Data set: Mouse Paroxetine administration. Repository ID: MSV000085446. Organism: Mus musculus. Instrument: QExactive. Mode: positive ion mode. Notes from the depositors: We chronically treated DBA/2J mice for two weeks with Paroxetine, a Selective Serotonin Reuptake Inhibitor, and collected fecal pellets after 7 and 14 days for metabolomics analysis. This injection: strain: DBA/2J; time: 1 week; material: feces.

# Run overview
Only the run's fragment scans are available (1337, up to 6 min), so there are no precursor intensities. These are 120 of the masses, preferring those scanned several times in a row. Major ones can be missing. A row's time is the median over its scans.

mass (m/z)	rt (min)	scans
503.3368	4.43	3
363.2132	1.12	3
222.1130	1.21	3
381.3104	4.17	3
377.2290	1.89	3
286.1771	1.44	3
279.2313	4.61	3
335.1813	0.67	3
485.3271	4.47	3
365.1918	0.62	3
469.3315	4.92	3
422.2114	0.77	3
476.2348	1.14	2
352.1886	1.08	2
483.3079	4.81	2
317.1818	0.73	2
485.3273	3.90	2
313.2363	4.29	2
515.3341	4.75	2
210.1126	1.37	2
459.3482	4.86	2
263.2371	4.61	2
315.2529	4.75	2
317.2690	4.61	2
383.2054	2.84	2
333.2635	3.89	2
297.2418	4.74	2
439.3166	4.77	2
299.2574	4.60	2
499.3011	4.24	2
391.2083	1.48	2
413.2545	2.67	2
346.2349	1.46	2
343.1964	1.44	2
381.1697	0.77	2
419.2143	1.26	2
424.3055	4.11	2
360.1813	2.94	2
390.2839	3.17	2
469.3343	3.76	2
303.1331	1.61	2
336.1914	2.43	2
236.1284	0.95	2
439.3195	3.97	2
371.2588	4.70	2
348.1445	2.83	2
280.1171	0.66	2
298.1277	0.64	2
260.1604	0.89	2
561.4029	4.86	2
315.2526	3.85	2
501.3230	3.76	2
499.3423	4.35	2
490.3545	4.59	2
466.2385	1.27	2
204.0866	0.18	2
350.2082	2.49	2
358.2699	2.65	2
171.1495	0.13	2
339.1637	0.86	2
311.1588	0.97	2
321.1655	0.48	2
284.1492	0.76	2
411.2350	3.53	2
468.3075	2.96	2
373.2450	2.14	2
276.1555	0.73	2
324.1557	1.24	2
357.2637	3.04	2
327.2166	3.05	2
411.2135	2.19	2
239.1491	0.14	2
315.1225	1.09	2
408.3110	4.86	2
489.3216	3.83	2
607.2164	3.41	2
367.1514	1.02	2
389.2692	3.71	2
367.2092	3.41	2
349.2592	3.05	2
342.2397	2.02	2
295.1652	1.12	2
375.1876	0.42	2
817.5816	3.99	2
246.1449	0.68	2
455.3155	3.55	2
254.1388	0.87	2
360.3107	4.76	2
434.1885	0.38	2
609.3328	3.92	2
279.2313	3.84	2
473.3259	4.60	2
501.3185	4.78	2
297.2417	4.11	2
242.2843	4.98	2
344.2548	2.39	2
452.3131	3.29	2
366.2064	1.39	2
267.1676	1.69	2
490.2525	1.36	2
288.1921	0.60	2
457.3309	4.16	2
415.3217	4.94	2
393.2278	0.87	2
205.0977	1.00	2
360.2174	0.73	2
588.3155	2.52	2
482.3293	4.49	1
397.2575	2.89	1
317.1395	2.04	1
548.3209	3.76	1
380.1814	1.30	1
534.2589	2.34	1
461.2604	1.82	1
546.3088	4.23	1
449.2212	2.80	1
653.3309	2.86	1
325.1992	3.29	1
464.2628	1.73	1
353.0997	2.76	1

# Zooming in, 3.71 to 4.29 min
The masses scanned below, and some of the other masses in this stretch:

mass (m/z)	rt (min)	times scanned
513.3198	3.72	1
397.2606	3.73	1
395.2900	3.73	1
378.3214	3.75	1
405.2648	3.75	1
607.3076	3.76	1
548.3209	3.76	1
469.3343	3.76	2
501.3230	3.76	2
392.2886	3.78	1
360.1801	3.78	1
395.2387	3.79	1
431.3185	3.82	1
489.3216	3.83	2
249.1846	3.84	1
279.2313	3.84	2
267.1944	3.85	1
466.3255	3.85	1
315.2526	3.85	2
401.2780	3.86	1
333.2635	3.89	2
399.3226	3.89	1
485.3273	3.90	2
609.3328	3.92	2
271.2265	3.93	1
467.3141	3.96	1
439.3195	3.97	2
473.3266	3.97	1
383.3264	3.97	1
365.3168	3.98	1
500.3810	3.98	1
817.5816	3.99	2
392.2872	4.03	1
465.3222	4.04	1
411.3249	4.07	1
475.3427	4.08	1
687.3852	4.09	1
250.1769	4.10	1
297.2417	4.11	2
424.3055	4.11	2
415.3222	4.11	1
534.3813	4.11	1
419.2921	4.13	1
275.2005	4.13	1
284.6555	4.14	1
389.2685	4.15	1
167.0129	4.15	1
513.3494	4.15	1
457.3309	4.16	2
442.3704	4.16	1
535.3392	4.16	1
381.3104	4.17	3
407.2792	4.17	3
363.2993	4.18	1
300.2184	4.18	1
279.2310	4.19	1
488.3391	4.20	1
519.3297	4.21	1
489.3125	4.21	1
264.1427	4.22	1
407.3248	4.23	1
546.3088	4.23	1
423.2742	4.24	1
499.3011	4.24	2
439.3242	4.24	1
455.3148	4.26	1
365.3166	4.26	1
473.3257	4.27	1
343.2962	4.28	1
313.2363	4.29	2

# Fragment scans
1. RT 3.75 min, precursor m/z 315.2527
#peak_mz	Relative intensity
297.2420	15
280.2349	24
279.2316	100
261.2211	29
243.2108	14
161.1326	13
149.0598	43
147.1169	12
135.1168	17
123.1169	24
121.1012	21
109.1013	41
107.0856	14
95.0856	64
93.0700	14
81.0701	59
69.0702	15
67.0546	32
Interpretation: A weak lead: FA 18:1;O2, C18H34O4, [M+H]+. (p = 0.53).
Peak formulas, by exact mass:
  67.0546 C5H7+
  69.0702 C5H9+
  81.0701 C6H9+
  93.0700 C7H9+
  95.0856 C7H11+
  107.0856 C8H11+
  109.1013 C8H13+
  121.1012 C9H13+
  123.1169 C9H15+
  135.1168 C10H15+
  147.1169 C11H15+
  161.1326 C12H17+
  243.2108 C18H27+
  261.2211 C18H29O+
  279.2316 C18H31O2+
  297.2420 C18H33O3+

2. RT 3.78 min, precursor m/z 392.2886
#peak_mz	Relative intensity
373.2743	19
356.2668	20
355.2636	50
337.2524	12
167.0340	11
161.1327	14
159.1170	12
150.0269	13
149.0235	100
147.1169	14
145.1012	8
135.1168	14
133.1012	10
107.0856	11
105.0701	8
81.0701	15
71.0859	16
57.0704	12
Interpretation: C24H39O4+; most likely C24H38O4 as [M+H]+. No structure assigned. The selected precursor is its M+1 isotope peak. (p = 0.78)

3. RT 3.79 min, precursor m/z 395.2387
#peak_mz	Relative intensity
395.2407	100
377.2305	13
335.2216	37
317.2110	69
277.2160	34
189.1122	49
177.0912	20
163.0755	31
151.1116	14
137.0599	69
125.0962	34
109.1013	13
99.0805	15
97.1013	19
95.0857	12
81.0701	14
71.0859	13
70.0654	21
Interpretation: Losses from the precursor: H2O to 377.2305. Fragments with one fitting formula: 109.1013 C8H13+, 97.1013 C7H13+, 95.0857 C7H11+, 81.0701 C6H9+, 71.0859 C5H11+, 70.0654 C4H8N+.

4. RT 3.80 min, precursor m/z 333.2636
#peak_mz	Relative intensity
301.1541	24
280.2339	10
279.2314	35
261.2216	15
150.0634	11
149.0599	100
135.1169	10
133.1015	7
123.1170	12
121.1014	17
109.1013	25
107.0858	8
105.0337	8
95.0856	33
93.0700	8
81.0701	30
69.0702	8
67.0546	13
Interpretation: Composition C18H37O5+; not identified further. (p = 1.00). Class: Fatty Acyls.
Peak formulas, by exact mass:
  67.0546 C5H7+
  69.0702 C5H9+
  81.0701 C6H9+
  93.0700 C7H9+
  95.0856 C7H11+
  105.0337 C7H5O+
  107.0858 C8H11+
  109.1013 C8H13+
  121.1014 C9H13+
  123.1170 C9H15+
  133.1015 C10H13+
  135.1169 C10H15+
  261.2216 C18H29O+
  279.2314 C18H31O2+

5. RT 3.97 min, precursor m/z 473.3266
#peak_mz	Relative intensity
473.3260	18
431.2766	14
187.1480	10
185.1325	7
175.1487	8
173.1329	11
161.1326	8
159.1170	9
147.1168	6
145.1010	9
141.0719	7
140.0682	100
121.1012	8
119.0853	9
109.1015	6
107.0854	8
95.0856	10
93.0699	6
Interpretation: Tentative composition C29H45O5+. Some main peaks are unassigned, so the spectrum may be mixed.

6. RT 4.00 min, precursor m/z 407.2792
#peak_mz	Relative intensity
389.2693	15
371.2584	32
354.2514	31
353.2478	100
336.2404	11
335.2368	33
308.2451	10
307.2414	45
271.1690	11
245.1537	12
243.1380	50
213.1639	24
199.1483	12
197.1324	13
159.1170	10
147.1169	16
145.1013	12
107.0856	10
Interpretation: [M+H]+, C24H38O5, CC(CCC(=O)O)C1CCC2C3C(O)CC4CC(O)CCC4(C)C3CC(=O)C12C, 3-alpha-7-beta-12-keto [level 2].
Peak formulas, by exact mass:
  107.0856 C8H11+
  145.1013 C11H13+
  147.1169 C11H15+
  159.1170 C12H15+
  197.1324 C15H17+
  199.1483 C15H19+
  213.1639 C16H21+
  245.1537 C16H21O2+
  307.2414 C23H31+
  335.2368 C24H31O+
  353.2478 C24H33O2+
  371.2584 C24H35O3+
  389.2693 C24H37O4+

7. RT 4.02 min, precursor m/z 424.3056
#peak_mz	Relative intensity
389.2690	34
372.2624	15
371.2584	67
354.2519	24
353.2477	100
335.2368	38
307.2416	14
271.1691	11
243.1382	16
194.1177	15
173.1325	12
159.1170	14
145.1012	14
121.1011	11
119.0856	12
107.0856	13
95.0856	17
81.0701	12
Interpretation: Comes out with scan 6, and together they fit one molecule, C24H38O5, as [M+H]+ there and [M+NH4]+ here. Going by this scan only: Likely CC(CCC(=O)O)C1CCC2C3C(=O)C(O)C4CC(O)CCC4(C)C3CCC12C or a close isomer (C24H38O5, [M+NH4]+). (p = 0.72).
Structure candidates for C24H38O5 [M+NH4]+, most likely first:
  CC(CCC(=O)O)C1CCC2C3C(=O)C(O)C4CC(O)CCC4(C)C3CCC12C (0.14)
  none of these (0.86)
Peak formulas, by exact mass:
  81.0701 C6H9+
  95.0856 C7H11+
  107.0856 C8H11+
  119.0856 C9H11+
  121.1011 C9H13+
  145.1012 C11H13+
  159.1170 C12H15+
  173.1325 C13H17+
  194.1177 C11H16NO2+
  307.2416 C23H31+
  335.2368 C24H31O+
  353.2477 C24H33O2+
  371.2584 C24H35O3+
  389.2690 C24H37O4+

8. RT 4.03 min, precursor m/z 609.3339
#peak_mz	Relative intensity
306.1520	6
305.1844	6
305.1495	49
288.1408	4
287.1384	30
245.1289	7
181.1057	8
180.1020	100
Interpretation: Tentative composition C33H45N4O7+. (p = 0.79). Class: Tetrapyrroles and derivatives.
Peak formulas, by exact mass:
  180.1020 C10H14NO2+
  245.1289 C14H17N2O2+
  287.1384 C16H19N2O3+
  305.1495 C16H21N2O4+

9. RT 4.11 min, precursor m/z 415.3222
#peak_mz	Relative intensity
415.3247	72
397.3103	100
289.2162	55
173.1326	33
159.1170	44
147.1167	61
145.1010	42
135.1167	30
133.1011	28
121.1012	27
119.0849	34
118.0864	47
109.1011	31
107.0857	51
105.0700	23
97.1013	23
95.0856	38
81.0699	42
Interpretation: Composition C27H43O3+; not identified further. A better scan would help confirm this. (p = 0.96).
Peak formulas, by exact mass:
  81.0699 C6H9+
  95.0856 C7H11+
  97.1013 C7H13+
  105.0700 C8H9+
  107.0857 C8H11+
  109.1011 C8H13+
  119.0849 C9H11+
  121.1012 C9H13+
  133.1011 C10H13+
  135.1167 C10H15+
  145.1010 C11H13+
  147.1167 C11H15+
  159.1170 C12H15+
  173.1326 C13H17+
  289.2162 C19H29O2+
  397.3103 C27H41O2+
  415.3247 precursor

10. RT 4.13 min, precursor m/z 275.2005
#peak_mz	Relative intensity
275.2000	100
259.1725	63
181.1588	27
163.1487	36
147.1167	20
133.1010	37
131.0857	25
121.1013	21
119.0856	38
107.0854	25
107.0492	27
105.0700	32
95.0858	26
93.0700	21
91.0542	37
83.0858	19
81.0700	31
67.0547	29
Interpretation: Composition C18H27O2+; not identified further. (p = 1.00).
Peak formulas, by exact mass:
  67.0547 C5H7+
  81.0700 C6H9+
  83.0858 C6H11+
  91.0542 C7H7+
  93.0700 C7H9+
  95.0858 C7H11+
  105.0700 C8H9+
  107.0492 C7H7O+
  107.0854 C8H11+
  119.0856 C9H11+
  121.1013 C9H13+
  131.0857 C10H11+
  133.1010 C10H13+
  147.1167 C11H15+
  163.1487 C12H19+
  181.1588 C12H21O+
  275.2000 precursor

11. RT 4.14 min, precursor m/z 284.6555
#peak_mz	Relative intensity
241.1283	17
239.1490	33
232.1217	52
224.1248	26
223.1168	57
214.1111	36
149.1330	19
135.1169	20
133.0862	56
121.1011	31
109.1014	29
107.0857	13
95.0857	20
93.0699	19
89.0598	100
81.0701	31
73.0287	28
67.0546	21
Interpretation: Fragments with one fitting formula: 81.0701 C6H9+, 73.0287 C3H5O2+, 67.0546 C5H7+.

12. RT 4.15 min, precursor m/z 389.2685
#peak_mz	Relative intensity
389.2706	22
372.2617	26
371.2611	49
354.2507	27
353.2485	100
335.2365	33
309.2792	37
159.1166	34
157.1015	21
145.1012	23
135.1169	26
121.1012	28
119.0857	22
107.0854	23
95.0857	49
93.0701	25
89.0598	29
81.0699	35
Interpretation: Elutes with scan 6, and together they fit one molecule, C24H38O5, as [M+H]+ there and [M+H-H2O]+ here. So this ion is probably C24H37O4+.
Peak formulas, by exact mass:
  81.0699 C6H9+
  93.0701 C7H9+
  95.0857 C7H11+
  107.0854 C8H11+
  119.0857 C9H11+
  121.1012 C9H13+
  135.1169 C10H15+
  145.1012 C11H13+
  157.1015 C12H13+
  159.1166 C12H15+
  335.2365 C24H31O+
  353.2485 C24H33O2+
  371.2611 C24H35O3+
  389.2706 precursor

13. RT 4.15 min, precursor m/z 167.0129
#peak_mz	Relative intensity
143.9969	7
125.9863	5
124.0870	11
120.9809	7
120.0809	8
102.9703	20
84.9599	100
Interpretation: Reads as inorganic or metal-containing ion. (p = 0.80)

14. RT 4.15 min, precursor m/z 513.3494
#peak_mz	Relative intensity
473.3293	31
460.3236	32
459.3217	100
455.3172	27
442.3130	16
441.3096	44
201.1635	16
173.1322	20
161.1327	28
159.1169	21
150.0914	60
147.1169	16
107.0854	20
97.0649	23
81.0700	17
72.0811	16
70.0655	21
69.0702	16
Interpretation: Fragments with one fitting formula: 161.1327 C12H17+, 159.1169 C12H15+, 147.1169 C11H15+, 107.0854 C8H11+, 81.0700 C6H9+, 72.0811 C4H10N+, 70.0655 C4H8N+, 69.0702 C5H9+.

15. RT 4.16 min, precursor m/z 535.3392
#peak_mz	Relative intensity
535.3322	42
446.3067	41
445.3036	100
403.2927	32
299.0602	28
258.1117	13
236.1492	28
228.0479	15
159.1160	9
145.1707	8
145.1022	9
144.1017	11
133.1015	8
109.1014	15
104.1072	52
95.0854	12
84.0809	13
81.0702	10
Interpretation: Fragments with one fitting formula: 145.1707 C8H21N2+, 145.1022 C11H13+, 133.1015 C10H13+, 109.1014 C8H13+, 104.1072 C5H14NO+, 95.0854 C7H11+, 84.0809 C5H10N+, 81.0702 C6H9+.

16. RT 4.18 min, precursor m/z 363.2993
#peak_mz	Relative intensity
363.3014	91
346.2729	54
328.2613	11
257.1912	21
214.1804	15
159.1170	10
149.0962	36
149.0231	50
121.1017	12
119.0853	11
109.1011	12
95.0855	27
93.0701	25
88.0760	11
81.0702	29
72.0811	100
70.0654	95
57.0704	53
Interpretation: Tentative composition C22H39N2O2+. (p = 0.74).
Peak formulas, by exact mass:
  57.0704 C4H9+
  70.0654 C4H8N+
  72.0811 C4H10N+
  81.0702 C6H9+
  88.0760 C4H10NO+
  93.0701 C7H9+
  95.0855 C7H11+
  109.1011 C8H13+
  119.0853 C9H11+
  121.1017 C9H13+
  149.0962 C10H13O+
  159.1170 C12H15+
  214.1804 C12H24NO2+
  328.2613 C22H34NO+
  346.2729 C22H36NO2+
  363.3014 precursor

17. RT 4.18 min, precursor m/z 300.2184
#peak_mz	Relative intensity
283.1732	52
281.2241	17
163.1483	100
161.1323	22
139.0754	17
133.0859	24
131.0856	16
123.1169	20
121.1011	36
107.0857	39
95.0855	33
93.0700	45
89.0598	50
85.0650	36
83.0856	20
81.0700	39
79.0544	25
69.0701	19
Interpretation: C16H30NO4+; most likely C16H26O4 as [M+NH4]+. No structure assigned. A better scan would help confirm this. (p = 0.83).
Peak formulas, by exact mass:
  69.0701 C5H9+
  79.0544 C6H7+
  81.0700 C6H9+
  83.0856 C6H11+
  85.0650 C5H9O+
  93.0700 C7H9+
  95.0855 C7H11+
  107.0857 C8H11+
  121.1011 C9H13+
  123.1169 C9H15+
  131.0856 C10H11+
  139.0754 C8H11O2+
  161.1323 C12H17+
  163.1483 C12H19+

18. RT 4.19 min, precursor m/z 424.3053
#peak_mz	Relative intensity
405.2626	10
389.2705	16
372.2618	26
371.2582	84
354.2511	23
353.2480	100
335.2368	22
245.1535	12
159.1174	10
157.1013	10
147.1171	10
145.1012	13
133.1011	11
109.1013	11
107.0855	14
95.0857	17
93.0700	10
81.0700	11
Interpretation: Comes out with scan 6, and together they fit one molecule, C24H38O5, as [M+H]+ there and [M+NH4]+ here. So this ion is probably C24H42NO5+.
Peak formulas, by exact mass:
  81.0700 C6H9+
  93.0700 C7H9+
  95.0857 C7H11+
  107.0855 C8H11+
  109.1013 C8H13+
  133.1011 C10H13+
  145.1012 C11H13+
  147.1171 C11H15+
  157.1013 C12H13+
  159.1174 C12H15+
  335.2368 C24H31O+
  353.2480 C24H33O2+
  371.2582 C24H35O3+
  389.2705 C24H37O4+

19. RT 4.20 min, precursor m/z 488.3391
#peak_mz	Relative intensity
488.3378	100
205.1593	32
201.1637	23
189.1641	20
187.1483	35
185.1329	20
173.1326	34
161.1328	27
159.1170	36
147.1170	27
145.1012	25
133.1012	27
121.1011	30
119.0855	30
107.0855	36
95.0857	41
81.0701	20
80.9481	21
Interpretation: Formula candidates: C26H50NO5S+, score 0.38; C29H46NO5+, score 0.19. Fragments with one fitting formula: 173.1326 C13H17+, 161.1328 C12H17+, 159.1170 C12H15+, 147.1170 C11H15+, 145.1012 C11H13+, 133.1012 C10H13+, 121.1011 C9H13+, 119.0855 C9H11+, 107.0855 C8H11+, 95.0857 C7H11+, 81.0701 C6H9+.

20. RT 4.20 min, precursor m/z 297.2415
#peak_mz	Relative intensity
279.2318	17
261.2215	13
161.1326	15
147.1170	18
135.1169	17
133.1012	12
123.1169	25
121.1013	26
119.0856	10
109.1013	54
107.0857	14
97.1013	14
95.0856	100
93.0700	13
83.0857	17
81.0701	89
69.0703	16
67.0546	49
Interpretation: A weak lead: FA 18:1;O2, C18H34O4, [M+H-H2O]+. (p = 0.55).
Peak formulas, by exact mass:
  67.0546 C5H7+
  69.0703 C5H9+
  81.0701 C6H9+
  83.0857 C6H11+
  93.0700 C7H9+
  95.0856 C7H11+
  97.1013 C7H13+
  107.0857 C8H11+
  109.1013 C8H13+
  119.0856 C9H11+
  121.1013 C9H13+
  123.1169 C9H15+
  133.1012 C10H13+
  135.1169 C10H15+
  147.1170 C11H15+
  161.1326 C12H17+
  261.2215 C18H29O+
  279.2318 C18H31O2+

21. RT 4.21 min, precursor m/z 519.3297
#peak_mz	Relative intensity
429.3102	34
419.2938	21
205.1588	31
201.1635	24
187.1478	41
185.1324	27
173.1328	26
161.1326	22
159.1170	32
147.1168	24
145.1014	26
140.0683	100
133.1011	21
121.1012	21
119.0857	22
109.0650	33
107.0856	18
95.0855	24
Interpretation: Tentative composition C30H47O7+. (p = 0.50).
Peak formulas, by exact mass:
  95.0855 C7H11+
  107.0856 C8H11+
  109.0650 C7H9O+
  119.0857 C9H11+
  121.1012 C9H13+
  133.1011 C10H13+
  145.1014 C11H13+
  147.1168 C11H15+
  159.1170 C12H15+
  161.1326 C12H17+
  173.1328 C13H17+
  185.1324 C14H17+
  187.1478 C14H19+
  201.1635 C15H21+
  205.1588 C14H21O+
  419.2938 C29H39O2+

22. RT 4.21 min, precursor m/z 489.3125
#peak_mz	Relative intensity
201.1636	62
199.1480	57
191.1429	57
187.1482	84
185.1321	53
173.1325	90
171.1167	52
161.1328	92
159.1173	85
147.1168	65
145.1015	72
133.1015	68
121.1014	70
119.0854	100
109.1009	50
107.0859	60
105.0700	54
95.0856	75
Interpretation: Formula candidates: C29H46O4P+, score 0.20. Fragments with one fitting formula: 173.1325 C13H17+, 161.1328 C12H17+, 159.1173 C12H15+, 147.1168 C11H15+, 145.1015 C11H13+, 133.1015 C10H13+, 121.1014 C9H13+, 119.0854 C9H11+, 109.1009 C8H13+, 107.0859 C8H11+, 105.0700 C8H9+, 95.0856 C7H11+.

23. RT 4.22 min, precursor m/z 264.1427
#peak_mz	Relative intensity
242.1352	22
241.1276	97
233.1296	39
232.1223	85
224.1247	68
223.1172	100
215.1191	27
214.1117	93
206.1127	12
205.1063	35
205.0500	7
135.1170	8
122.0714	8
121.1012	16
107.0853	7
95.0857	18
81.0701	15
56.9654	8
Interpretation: Fragments with one fitting formula: 135.1170 C10H15+, 121.1012 C9H13+, 107.0853 C8H11+, 95.0857 C7H11+, 81.0701 C6H9+.

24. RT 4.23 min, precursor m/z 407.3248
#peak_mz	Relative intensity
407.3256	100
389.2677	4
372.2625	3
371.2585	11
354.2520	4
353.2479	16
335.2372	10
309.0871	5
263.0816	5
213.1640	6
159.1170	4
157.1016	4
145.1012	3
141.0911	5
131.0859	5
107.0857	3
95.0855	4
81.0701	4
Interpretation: Tentative composition C24H43N2O3+. Another ion of the same compound would help confirm this. (p = 0.79).
Peak formulas, by exact mass:
  81.0701 C6H9+
  95.0855 C7H11+
  107.0857 C8H11+
  131.0859 C10H11+
  141.0911 C8H13O2+
  145.1012 C11H13+
  157.1016 C12H13+
  159.1170 C12H15+
  213.1640 C16H21+
  407.3256 precursor

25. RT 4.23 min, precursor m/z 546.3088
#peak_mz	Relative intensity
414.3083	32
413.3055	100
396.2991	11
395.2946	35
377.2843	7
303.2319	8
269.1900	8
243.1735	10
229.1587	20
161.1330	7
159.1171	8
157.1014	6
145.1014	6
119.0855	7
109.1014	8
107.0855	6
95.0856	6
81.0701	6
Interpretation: Tentative composition C27H48NO8S+. (p = 0.77).
Peak formulas, by exact mass:
  81.0701 C6H9+
  95.0856 C7H11+
  107.0855 C8H11+
  109.1014 C8H13+
  119.0855 C9H11+
  145.1014 C11H13+
  157.1014 C12H13+
  159.1171 C12H15+
  161.1330 C12H17+
  229.1587 C16H21O+
  243.1735 C17H23O+
  269.1900 C19H25O+
  303.2319 C20H31O2+
  413.3055 C24H45O3S+

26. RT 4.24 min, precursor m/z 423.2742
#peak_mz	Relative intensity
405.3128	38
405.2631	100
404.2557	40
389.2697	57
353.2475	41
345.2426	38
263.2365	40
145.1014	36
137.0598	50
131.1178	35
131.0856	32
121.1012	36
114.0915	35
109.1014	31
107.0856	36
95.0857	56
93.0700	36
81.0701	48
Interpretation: Tentative composition C24H39O6+. Another ion of the same compound would help confirm this. (p = 0.84).
Peak formulas, by exact mass:
  81.0701 C6H9+
  93.0700 C7H9+
  95.0857 C7H11+
  107.0856 C8H11+
  109.1014 C8H13+
  121.1012 C9H13+
  131.0856 C10H11+
  137.0598 C8H9O2+
  145.1014 C11H13+
  263.2365 C18H31O+
  345.2426 C22H33O3+
  405.2631 C24H37O5+

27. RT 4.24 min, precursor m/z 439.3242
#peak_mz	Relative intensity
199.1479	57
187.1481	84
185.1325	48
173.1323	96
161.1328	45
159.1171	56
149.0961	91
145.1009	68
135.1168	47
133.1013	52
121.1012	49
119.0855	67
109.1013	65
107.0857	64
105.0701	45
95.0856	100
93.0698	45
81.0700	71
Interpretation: Fragments with one fitting formula: 161.1328 C12H17+, 159.1171 C12H15+, 135.1168 C10H15+, 133.1013 C10H13+, 121.1012 C9H13+, 119.0855 C9H11+, 109.1013 C8H13+, 107.0857 C8H11+, 105.0701 C8H9+, 95.0856 C7H11+, 93.0698 C7H9+, 81.0700 C6H9+.

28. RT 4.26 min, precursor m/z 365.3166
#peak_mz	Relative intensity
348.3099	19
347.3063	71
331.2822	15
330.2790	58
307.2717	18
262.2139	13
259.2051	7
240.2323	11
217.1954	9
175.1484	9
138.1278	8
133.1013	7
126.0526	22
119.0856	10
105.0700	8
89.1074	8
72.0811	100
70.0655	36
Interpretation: A weak lead: FA 18:3;O amide of putrescine, C22H40N2O2, [M+H]+. (p = 0.81).
Peak formulas, by exact mass:
  70.0655 C4H8N+
  72.0811 C4H10N+
  89.1074 C4H13N2+
  105.0700 C8H9+
  119.0856 C9H11+
  133.1013 C10H13+
  138.1278 C9H16N+
  175.1484 C13H19+
  217.1954 C16H25+
  240.2323 C15H30NO+
  330.2790 C22H36NO+
  347.3063 C22H39N2O+

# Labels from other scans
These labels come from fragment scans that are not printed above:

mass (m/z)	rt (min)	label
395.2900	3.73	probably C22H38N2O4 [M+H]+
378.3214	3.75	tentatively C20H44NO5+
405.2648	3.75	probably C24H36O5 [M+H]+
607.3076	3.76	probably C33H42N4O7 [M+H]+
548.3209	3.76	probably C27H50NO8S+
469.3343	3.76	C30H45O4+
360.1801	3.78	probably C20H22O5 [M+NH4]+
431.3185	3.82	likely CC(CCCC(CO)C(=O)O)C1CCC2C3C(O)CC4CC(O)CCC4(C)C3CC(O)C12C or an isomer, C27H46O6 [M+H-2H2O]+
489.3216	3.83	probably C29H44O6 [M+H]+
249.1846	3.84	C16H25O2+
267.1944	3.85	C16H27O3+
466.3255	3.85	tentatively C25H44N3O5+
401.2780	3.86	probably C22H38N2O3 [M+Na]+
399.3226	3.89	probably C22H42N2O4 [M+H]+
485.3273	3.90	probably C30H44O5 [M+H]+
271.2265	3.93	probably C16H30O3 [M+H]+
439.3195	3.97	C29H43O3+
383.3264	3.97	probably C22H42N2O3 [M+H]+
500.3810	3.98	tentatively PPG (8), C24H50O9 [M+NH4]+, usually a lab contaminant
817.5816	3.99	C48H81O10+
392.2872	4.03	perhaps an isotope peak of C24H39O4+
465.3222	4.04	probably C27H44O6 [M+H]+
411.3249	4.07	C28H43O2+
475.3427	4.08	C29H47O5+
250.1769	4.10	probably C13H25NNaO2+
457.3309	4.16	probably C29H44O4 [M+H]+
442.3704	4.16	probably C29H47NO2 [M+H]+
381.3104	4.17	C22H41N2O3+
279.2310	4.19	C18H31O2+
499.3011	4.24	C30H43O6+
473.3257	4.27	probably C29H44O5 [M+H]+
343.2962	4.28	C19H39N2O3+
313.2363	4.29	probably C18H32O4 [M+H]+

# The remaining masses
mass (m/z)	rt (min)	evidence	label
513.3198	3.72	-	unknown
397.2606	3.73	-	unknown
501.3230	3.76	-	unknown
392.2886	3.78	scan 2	perhaps an isotope peak of C24H39O4+
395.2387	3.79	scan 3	unknown
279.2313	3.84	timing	probably [M+H-2H2O]+ of the molecule that gives 315.2526 (tentatively FA 18:1;O2)
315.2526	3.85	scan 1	tentatively FA 18:1;O2, C18H34O4 [M+H]+
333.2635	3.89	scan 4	C18H37O5+
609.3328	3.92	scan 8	tentatively C33H45N4O7+
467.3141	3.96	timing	probably [M+H-H2O]+ of the molecule that gives 485.3273 (C30H44O5)
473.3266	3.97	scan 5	tentatively C29H45O5+ (the spectrum may be mixed)
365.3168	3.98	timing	probably [M+H-H2O]+ of the molecule that gives 383.3264 (C22H42N2O3)
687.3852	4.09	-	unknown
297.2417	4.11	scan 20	tentatively FA 18:1;O2, C18H34O4 [M+H-H2O]+
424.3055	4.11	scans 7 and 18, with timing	likely CC(CCC(=O)O)C1CCC2C3C(=O)C(O)C4CC(O)CCC4(C)C3CCC12C or an isomer, C24H38O5 [M+NH4]+, though it may just be [M+NH4]+ of the molecule that gives 407.2792 (putatively 3-alpha-7-beta-12-keto)
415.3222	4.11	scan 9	probably C27H43O3+
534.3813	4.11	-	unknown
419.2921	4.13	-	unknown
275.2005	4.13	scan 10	C18H27O2+
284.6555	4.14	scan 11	unknown
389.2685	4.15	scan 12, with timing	probably [M+H-H2O]+ of the molecule that gives 407.2792 (putatively 3-alpha-7-beta-12-keto)
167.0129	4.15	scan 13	probably an inorganic or metal-containing ion
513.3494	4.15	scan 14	unknown
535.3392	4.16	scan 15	unknown
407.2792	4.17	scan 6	putatively 3-alpha-7-beta-12-keto, C24H38O5 [M+H]+
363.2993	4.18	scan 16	tentatively C22H39N2O2+
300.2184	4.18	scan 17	probably C16H26O4 [M+NH4]+
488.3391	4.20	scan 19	unknown
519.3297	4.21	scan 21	tentatively C30H47O7+
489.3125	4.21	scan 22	unknown
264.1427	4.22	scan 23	unknown
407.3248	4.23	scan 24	tentatively C24H43N2O3+
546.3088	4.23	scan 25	tentatively C27H48NO8S+
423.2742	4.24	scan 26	tentatively C24H39O6+
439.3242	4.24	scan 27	unknown
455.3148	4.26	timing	probably [M+H-H2O]+ of the molecule that gives 473.3257 (C29H44O5)
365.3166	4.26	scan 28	tentatively FA 18:3;O amide of putrescine, C22H40N2O2 [M+H]+

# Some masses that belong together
- At 3.85 min, 2 masses probably come from one molecule, tentatively FA 18:1;O2 (C18H34O4): 315.2526 [M+H]+ and 279.2313 [M+H-2H2O]+.
- At 3.90 min, 2 masses probably come from one molecule, C30H44O5: 485.3273 [M+H]+ and 467.3141 [M+H-H2O]+.
- At 3.97 min, 2 masses probably come from one molecule, C22H42N2O3: 383.3264 [M+H]+ and 365.3168 [M+H-H2O]+.
- At 4.17 min, 2 masses probably come from one molecule, putatively 3-alpha-7-beta-12-keto (C24H38O5): 407.2792 [M+H]+ and 389.2685 [M+H-H2O]+.
- At 4.27 min, 2 masses probably come from one molecule, C29H44O5: 473.3257 [M+H]+ and 455.3148 [M+H-H2O]+.